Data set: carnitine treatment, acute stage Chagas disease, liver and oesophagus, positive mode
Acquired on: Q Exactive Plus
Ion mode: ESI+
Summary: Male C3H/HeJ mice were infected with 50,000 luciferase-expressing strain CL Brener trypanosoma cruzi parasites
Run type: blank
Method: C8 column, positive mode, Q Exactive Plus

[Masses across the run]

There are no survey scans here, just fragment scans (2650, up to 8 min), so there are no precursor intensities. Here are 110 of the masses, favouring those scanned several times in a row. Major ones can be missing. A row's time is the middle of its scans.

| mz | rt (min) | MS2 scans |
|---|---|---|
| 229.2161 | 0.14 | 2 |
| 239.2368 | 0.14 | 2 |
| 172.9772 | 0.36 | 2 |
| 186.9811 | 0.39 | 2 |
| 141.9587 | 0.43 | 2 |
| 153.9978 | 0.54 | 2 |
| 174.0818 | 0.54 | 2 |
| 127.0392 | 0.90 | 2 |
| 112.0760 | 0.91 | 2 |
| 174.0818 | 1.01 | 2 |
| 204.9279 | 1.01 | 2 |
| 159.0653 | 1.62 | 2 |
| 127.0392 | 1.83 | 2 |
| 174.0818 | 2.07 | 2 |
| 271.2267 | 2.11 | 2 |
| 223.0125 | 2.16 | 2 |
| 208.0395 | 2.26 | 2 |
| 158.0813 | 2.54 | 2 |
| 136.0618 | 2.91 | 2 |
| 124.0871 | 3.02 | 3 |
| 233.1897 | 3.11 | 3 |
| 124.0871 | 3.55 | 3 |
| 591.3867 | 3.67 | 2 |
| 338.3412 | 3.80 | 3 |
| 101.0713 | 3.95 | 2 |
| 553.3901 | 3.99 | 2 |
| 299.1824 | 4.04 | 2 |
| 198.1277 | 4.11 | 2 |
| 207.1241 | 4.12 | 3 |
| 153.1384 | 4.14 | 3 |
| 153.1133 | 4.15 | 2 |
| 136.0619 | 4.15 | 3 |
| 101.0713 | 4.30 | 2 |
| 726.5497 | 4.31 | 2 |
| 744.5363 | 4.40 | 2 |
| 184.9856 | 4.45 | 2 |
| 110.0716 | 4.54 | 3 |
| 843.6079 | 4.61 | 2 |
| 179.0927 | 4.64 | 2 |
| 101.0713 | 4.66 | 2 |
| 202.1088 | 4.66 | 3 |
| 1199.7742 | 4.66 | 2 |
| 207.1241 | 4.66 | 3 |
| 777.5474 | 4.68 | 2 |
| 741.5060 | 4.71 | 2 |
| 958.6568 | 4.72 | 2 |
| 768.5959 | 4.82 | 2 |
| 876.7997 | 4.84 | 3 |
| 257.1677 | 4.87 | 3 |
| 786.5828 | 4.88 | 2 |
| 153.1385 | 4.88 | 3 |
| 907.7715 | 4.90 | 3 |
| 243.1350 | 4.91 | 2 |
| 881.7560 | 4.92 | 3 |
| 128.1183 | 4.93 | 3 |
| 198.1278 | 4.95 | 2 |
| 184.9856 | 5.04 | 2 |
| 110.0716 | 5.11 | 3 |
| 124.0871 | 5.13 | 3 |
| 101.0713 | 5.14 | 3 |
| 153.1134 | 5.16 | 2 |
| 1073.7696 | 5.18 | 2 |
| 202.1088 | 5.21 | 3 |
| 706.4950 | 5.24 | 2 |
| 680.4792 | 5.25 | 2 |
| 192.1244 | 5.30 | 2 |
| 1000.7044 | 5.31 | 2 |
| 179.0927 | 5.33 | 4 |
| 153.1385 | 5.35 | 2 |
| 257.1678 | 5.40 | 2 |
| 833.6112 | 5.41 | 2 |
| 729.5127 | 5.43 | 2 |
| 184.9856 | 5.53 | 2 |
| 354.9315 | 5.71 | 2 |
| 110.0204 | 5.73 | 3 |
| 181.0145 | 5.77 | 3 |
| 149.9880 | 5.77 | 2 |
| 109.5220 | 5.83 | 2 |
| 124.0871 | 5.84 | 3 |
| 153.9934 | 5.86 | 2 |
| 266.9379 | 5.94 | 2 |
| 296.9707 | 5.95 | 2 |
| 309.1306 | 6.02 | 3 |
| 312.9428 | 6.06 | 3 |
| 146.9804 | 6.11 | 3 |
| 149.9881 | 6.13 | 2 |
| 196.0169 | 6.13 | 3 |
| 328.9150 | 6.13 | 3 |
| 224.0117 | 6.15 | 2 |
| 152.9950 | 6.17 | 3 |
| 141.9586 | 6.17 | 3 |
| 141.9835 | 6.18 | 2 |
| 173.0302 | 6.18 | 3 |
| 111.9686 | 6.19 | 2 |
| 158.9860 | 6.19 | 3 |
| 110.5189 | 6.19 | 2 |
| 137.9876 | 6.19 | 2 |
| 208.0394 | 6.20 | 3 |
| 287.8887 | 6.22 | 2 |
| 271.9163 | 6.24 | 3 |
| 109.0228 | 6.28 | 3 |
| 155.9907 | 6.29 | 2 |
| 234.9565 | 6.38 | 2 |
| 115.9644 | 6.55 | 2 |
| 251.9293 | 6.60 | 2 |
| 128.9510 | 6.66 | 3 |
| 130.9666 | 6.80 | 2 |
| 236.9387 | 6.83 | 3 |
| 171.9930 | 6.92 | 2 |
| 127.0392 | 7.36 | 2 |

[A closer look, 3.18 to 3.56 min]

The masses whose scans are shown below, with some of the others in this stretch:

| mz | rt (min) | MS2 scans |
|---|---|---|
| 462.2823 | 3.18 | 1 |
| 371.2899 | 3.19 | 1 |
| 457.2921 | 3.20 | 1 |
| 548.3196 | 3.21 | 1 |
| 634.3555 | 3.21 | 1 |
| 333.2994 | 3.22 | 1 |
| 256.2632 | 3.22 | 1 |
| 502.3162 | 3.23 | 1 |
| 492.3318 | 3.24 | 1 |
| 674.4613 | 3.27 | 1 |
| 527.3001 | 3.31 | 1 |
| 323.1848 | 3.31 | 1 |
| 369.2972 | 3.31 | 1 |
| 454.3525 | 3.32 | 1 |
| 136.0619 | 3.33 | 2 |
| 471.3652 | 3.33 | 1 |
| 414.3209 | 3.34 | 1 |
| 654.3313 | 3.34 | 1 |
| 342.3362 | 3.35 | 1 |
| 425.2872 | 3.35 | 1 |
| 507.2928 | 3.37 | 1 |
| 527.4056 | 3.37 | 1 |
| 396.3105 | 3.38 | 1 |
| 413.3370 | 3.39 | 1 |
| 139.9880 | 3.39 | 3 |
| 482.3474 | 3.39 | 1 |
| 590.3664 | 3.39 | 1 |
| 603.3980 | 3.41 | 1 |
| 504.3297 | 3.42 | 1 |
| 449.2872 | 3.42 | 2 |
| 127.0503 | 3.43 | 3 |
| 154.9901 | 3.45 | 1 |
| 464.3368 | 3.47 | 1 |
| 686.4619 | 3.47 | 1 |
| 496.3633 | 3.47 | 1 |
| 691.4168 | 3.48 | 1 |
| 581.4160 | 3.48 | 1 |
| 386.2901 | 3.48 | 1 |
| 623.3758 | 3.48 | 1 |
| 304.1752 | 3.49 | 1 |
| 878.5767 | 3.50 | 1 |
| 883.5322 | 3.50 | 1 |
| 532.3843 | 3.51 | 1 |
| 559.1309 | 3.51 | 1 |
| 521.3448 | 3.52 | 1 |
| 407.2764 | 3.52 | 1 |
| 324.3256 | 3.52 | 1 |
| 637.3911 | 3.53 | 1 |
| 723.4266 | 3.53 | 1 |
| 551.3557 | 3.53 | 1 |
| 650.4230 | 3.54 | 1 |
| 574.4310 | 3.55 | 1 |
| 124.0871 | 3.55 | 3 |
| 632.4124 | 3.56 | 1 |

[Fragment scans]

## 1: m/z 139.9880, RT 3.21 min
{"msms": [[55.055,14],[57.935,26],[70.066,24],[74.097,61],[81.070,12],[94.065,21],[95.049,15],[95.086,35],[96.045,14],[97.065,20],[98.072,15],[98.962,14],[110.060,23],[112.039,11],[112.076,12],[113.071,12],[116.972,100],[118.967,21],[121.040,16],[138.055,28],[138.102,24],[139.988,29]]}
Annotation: No formula scored well. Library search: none.

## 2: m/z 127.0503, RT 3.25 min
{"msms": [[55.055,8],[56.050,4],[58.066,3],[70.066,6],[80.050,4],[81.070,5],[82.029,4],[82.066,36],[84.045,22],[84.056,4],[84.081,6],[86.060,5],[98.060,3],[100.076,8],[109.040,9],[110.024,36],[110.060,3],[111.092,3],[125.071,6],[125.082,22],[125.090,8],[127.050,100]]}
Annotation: C5H7N2O2+; most likely C5H6N2O2 as [M+H]+. No structure assigned.

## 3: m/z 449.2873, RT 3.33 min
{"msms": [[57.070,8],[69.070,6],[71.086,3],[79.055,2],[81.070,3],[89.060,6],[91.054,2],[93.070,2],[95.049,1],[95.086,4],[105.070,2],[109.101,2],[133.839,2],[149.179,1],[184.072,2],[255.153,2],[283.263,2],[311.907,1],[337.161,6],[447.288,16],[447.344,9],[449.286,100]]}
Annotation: Fragments with one fitting formula: 109.101 C8H13+, 105.070 C8H9+, 95.086 C7H11+, 93.070 C7H9+, 91.054 C7H7+, 89.060 C4H9O2+, 81.070 C6H9+, 79.055 C6H7+, 71.086 C5H11+, 69.070 C5H9+, 57.070 C4H9+. Commonly read as 89.060 (polyethylene glycol unit), though other structures fit. No formula scored well. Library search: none.

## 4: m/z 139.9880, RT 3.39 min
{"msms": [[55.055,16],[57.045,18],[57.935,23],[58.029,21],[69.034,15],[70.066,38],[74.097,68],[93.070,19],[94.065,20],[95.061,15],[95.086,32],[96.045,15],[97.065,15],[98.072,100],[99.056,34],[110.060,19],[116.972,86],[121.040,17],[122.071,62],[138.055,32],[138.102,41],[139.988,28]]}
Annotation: No formula scored well. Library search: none.

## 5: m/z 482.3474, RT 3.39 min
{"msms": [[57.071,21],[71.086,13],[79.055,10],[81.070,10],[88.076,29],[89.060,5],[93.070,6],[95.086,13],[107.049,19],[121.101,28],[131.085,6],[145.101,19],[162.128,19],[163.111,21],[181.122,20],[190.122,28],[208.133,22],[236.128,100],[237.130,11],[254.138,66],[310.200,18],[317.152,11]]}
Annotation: Best ion formula, uncertain: C27H48NO6+.
Peak assignments: m/z 57.071 C4H9+; m/z 71.086 C5H11+; m/z 79.055 C6H7+; m/z 81.070 C6H9+; m/z 88.076 C4H10NO+; m/z 93.070 C7H9+; m/z 95.086 C7H11+; m/z 107.049 C7H7O+; m/z 121.101 C9H13+; m/z 131.085 C10H11+; m/z 145.101 C11H13+; m/z 162.128 C11H16N+; m/z 163.111 C11H15O+; m/z 181.122 C11H17O2+; m/z 190.122 C12H16NO+; m/z 208.133 C12H18NO2+; m/z 236.128 C13H18NO3+; m/z 254.138 C13H20NO4+; m/z 310.200 C17H28NO4+ loss of C10H20O2

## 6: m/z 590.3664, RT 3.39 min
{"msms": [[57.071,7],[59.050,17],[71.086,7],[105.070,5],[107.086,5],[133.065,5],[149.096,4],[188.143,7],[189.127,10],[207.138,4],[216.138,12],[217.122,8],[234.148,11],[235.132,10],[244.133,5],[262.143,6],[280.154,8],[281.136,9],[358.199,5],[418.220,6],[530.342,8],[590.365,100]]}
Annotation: Fragments with one fitting formula: 107.086 C8H11+, 105.070 C8H9+, 71.086 C5H11+, 59.050 C3H7O+, 57.071 C4H9+. Tentative formulas, best first: C31H53NNaO8+, score 0.13. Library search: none.

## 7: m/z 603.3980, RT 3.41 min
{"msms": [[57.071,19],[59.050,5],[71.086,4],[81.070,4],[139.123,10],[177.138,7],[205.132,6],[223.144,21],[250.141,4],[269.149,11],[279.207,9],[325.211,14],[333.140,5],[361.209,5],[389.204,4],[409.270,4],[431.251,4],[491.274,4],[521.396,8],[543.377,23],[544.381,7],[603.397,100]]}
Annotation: Best ion formula, uncertain: C32H56N2NaO7+.
Peak assignments: m/z 57.071 C4H9+; m/z 59.050 C3H7O+; m/z 71.086 C5H11+; m/z 81.070 C6H9+; m/z 139.123 C8H15N2+; m/z 177.138 C11H17N2+; m/z 223.144 C12H19N2O2+; m/z 250.141 C12H21NNaO3+; m/z 269.149 C13H21N2O4+; m/z 361.209 C18H30N2NaO4+; m/z 389.204 C19H30N2NaO5+; m/z 431.251 C22H36N2NaO5+ loss of C10H20O2; m/z 491.274 C24H40N2NaO7+ loss of C8H16; m/z 521.396 C30H53N2O5+ loss of C2H3NaO2; m/z 543.377 C30H52N2NaO5+ loss of C2H4O2; m/z 603.397 precursor

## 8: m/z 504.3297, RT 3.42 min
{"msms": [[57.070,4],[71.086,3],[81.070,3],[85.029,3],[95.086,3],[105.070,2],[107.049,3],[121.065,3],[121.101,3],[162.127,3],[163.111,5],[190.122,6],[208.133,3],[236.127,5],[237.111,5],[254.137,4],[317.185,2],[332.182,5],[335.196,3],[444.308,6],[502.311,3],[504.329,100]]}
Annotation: Neutral losses: C2H4O2 to 444.308. Fragments with one fitting formula: 162.127 C11H16N+, 121.101 C9H13+, 105.070 C8H9+, 95.086 C7H11+, 85.029 C4H5O2+, 81.070 C6H9+, 71.086 C5H11+, 57.070 C4H9+. No formula scored well. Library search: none.

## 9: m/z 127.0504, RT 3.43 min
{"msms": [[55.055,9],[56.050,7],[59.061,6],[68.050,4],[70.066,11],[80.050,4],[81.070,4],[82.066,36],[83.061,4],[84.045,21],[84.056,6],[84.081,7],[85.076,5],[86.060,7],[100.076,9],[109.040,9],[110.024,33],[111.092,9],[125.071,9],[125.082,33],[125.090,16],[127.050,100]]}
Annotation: C5H7N2O2+; most likely C5H6N2O2 as [M+H]+. No structure assigned.

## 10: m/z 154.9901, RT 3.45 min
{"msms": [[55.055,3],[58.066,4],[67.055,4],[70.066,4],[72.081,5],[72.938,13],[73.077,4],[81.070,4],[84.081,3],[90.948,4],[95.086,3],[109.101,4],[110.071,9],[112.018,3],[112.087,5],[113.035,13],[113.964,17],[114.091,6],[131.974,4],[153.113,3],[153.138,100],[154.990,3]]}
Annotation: No formula scored well. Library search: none.

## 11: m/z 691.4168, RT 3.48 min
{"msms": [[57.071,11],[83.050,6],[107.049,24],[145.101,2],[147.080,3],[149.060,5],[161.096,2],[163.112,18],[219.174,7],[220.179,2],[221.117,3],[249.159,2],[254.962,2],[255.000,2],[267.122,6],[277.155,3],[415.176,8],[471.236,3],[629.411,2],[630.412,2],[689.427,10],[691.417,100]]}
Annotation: C40H60NaO8+; most likely C40H60O8 as [M+Na]+. No structure assigned. This ion alone may not settle the call.
Peak assignments: m/z 57.071 C4H9+; m/z 83.050 C5H7O+; m/z 107.049 C7H7O+; m/z 145.101 C11H13+; m/z 147.080 C10H11O+; m/z 149.060 C9H9O2+; m/z 161.096 C11H13O+; m/z 163.112 C11H15O+; m/z 219.174 C15H23O+; m/z 221.117 C13H17O3+; m/z 267.122 C14H19O5+; m/z 277.155 C18H22NaO+; m/z 415.176 C23H27O7+; m/z 691.417 precursor

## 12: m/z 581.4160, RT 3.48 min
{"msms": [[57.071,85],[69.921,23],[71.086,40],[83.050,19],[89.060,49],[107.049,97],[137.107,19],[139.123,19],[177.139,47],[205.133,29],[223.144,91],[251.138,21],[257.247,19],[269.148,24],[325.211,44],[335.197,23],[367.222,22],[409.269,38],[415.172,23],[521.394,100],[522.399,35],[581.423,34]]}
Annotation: Neutral losses: C2H4O2 to 521.394. Fragments with one fitting formula: 139.123 C8H15N2+, 137.107 C8H13N2+, 107.049 C7H7O+, 89.060 C4H9O2+, 83.050 C5H7O+, 71.086 C5H11+, 57.071 C4H9+. Commonly read as 89.060 (polyethylene glycol unit), though other structures fit. Tentative formulas, best first: C32H57N2O7+, score 0.37. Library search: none.

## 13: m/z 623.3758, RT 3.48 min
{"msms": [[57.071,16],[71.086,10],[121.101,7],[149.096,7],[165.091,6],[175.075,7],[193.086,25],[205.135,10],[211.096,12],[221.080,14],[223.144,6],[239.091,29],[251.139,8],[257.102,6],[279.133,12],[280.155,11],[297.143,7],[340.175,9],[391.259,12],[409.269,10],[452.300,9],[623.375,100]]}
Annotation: Fragments with one fitting formula: 121.101 C9H13+, 71.086 C5H11+, 57.071 C4H9+. No formula scored well. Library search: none.

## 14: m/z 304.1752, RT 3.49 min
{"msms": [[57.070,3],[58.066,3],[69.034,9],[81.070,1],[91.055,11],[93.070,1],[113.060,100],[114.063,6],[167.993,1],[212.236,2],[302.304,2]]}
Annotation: [M+NH4]+ of C14H22O6, probably C=C(C)C(=O)OCCOCCOCCOC(=O)C(=C)C.
Ranked candidates for C14H22O6 [M+NH4]+: C=C(C)C(=O)OCCOCCOCCOC(=O)C(=C)C 0.75; something else 0.25
Peak assignments: m/z 69.034 C4H5O+ from *C(=O)C(=C)C; m/z 91.055 C7H7+; m/z 113.060 C6H9O2+ from *CCOC(=O)C(=C)C

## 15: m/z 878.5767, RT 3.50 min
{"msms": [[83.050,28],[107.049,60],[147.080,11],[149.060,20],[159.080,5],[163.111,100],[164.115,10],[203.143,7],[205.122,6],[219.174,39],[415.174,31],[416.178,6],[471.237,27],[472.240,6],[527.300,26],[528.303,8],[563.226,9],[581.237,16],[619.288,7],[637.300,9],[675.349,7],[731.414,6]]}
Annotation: C52H80NO10+; most likely C52H76O10 as [M+NH4]+. No structure assigned. Likely class: Benzene and substituted derivatives.
Peak assignments: m/z 83.050 C5H7O+; m/z 107.049 C7H7O+; m/z 147.080 C10H11O+; m/z 149.060 C9H9O2+; m/z 159.080 C11H11O+; m/z 163.111 C11H15O+; m/z 203.143 C14H19O+; m/z 205.122 C13H17O2+; m/z 219.174 C15H23O+; m/z 415.174 C23H27O7+; m/z 471.237 C27H35O7+; m/z 527.300 C31H43O7+; m/z 581.237 C32H37O10+; m/z 637.300 C36H45O10+

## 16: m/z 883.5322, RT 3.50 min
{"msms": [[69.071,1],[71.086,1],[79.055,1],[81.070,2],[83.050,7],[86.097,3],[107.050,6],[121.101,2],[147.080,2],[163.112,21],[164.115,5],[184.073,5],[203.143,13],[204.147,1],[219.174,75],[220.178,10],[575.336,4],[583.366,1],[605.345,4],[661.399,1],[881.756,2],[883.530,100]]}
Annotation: Comes out with scan 15, and the two masses fit one molecule, C52H76O10, as [M+NH4]+ there and [M+Na]+ here. So this ion is probably C52H76NaO10+.
Peak assignments: m/z 83.050 C5H7O+; m/z 107.050 C7H7O+; m/z 163.112 C11H15O+; m/z 203.143 C14H19O+; m/z 219.174 C15H23O+; m/z 883.530 precursor

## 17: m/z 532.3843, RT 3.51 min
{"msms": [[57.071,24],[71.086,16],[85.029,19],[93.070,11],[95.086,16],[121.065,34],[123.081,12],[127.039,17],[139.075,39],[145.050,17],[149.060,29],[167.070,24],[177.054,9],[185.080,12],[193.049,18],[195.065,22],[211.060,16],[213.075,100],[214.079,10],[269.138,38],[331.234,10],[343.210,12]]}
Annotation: Fragments with one fitting formula: 123.081 C8H11O+, 95.086 C7H11+, 93.070 C7H9+, 85.029 C4H5O2+, 71.086 C5H11+, 57.071 C4H9+. No formula scored well. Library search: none.

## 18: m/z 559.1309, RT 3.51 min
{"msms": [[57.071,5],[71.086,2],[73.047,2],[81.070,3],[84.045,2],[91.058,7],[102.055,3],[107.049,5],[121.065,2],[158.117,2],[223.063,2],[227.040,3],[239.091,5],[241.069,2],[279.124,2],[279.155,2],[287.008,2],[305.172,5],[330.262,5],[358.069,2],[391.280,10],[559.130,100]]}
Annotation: Fragments with one fitting formula: 107.049 C7H7O+, 102.055 C4H8NO2+, 84.045 C4H6NO+, 81.070 C6H9+, 71.086 C5H11+, 57.071 C4H9+. Commonly read as 84.045 (glutamate or glutamine fragment), though other structures fit. No formula scored well. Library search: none.

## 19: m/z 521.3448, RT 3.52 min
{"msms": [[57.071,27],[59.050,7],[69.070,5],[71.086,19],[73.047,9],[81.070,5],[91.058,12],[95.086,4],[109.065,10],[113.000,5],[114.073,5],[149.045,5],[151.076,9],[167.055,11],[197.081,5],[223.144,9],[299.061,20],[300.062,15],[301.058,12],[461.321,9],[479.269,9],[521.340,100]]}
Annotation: Fragments with one fitting formula: 95.086 C7H11+, 81.070 C6H9+, 71.086 C5H11+, 69.070 C5H9+, 59.050 C3H7O+, 57.071 C4H9+. No formula scored well. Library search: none.

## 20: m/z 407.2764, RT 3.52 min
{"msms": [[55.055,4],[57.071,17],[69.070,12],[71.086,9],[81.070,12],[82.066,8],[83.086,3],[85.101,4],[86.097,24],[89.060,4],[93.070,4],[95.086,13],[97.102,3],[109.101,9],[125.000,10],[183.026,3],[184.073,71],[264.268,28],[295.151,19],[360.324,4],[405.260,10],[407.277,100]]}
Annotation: Fragments with one fitting formula: 109.101 C8H13+, 95.086 C7H11+, 93.070 C7H9+, 89.060 C4H9O2+, 86.097 C5H12N+, 85.101 C6H13+, 82.066 C5H8N+, 81.070 C6H9+, 71.086 C5H11+, 69.070 C5H9+, 57.071 C4H9+, 55.055 C4H7+. No formula scored well. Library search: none.

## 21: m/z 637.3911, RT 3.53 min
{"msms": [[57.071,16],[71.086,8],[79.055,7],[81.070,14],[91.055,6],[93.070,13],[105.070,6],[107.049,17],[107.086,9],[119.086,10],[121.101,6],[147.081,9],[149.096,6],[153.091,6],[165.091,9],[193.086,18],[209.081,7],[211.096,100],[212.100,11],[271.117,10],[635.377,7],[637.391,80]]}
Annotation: Fragments with one fitting formula: 121.101 C9H13+, 119.086 C9H11+, 107.086 C8H11+, 107.049 C7H7O+, 105.070 C8H9+, 93.070 C7H9+, 91.055 C7H7+, 81.070 C6H9+, 79.055 C6H7+, 71.086 C5H11+, 57.071 C4H9+. Tentative formulas, best first: C30H57N2O12+, score 0.12. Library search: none.

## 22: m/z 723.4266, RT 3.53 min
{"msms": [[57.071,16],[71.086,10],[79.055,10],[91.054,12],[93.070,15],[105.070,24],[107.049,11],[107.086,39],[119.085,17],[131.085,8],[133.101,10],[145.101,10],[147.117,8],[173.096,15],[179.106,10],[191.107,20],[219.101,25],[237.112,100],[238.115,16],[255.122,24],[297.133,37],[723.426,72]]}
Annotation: Fragments with one fitting formula: 147.117 C11H15+, 145.101 C11H13+, 133.101 C10H13+, 131.085 C10H11+, 119.085 C9H11+, 107.086 C8H11+, 105.070 C8H9+, 93.070 C7H9+, 91.054 C7H7+, 79.055 C6H7+, 71.086 C5H11+, 57.071 C4H9+. Tentative formulas, best first: C46H59O7+, score 0.21; C34H63N2O14+, score 0.10. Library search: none.

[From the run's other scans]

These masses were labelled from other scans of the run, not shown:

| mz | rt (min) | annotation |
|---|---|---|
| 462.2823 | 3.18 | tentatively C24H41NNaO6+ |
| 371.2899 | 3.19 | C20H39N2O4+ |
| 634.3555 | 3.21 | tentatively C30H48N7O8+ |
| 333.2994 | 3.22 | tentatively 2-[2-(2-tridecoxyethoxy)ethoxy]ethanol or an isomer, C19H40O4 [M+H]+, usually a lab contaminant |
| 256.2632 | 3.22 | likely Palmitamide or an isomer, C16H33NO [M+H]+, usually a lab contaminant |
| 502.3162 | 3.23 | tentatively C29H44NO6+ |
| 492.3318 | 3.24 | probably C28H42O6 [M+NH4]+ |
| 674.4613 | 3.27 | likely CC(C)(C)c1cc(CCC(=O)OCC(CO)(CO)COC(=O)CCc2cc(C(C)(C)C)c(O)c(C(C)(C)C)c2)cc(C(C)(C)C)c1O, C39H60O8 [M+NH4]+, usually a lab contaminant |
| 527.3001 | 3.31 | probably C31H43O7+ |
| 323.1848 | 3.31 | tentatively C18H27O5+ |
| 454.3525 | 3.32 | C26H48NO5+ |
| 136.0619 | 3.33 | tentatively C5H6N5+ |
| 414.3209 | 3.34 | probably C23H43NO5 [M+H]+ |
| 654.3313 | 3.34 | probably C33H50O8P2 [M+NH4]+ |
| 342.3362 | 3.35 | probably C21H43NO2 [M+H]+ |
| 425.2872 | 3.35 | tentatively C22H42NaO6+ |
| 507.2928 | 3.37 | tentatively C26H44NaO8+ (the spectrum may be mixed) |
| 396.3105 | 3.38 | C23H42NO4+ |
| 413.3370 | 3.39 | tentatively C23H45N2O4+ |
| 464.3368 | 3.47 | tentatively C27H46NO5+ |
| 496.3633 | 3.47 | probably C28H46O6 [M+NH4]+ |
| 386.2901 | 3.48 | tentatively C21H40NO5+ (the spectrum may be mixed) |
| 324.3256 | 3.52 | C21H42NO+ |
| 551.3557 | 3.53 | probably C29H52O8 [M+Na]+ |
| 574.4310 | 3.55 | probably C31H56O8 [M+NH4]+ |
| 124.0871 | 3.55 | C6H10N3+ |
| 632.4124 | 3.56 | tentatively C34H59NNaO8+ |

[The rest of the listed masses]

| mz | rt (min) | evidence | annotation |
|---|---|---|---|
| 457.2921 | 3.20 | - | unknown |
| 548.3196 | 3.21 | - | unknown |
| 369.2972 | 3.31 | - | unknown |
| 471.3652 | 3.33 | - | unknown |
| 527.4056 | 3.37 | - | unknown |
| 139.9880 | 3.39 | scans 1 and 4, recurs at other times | unknown (perhaps background, or a peak's tail) |
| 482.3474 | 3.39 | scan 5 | tentatively C27H48NO6+ |
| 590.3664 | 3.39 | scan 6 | unknown |
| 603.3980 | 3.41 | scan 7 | tentatively C32H56N2NaO7+ |
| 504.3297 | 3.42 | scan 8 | unknown |
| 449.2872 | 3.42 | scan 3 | unknown |
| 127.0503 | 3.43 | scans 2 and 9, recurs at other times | probably C5H6N2O2 [M+H]+ (perhaps background, or a peak's tail) |
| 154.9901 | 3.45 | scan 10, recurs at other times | unknown (perhaps background, or a peak's tail) |
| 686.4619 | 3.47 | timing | probably [M+NH4]+ of the molecule that gives 691.4168 (C40H60O8) |
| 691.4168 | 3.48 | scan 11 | probably C40H60O8 [M+Na]+ |
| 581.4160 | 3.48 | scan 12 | unknown |
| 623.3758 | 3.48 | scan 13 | unknown |
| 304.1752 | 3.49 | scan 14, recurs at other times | likely C=C(C)C(=O)OCCOCCOCCOC(=O)C(=C)C, C14H22O6 [M+NH4]+, usually a lab contaminant (perhaps background, or a peak's tail) |
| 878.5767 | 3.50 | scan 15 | probably C52H76O10 [M+NH4]+ |
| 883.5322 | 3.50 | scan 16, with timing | probably [M+Na]+ of the molecule that gives 878.5767 (C52H76O10) |
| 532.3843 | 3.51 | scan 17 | unknown |
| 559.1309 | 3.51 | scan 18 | unknown |
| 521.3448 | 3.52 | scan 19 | unknown |
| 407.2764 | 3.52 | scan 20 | unknown |
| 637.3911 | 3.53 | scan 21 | unknown |
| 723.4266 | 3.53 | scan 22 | unknown |
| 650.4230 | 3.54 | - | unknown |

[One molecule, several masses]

- At 3.48 min, 2 masses probably come from one molecule, C40H60O8: 691.4168 [M+Na]+ and 686.4619 [M+NH4]+.
- At 3.50 min, 2 masses probably come from one molecule, C52H76O10: 878.5767 [M+NH4]+ and 883.5322 [M+Na]+.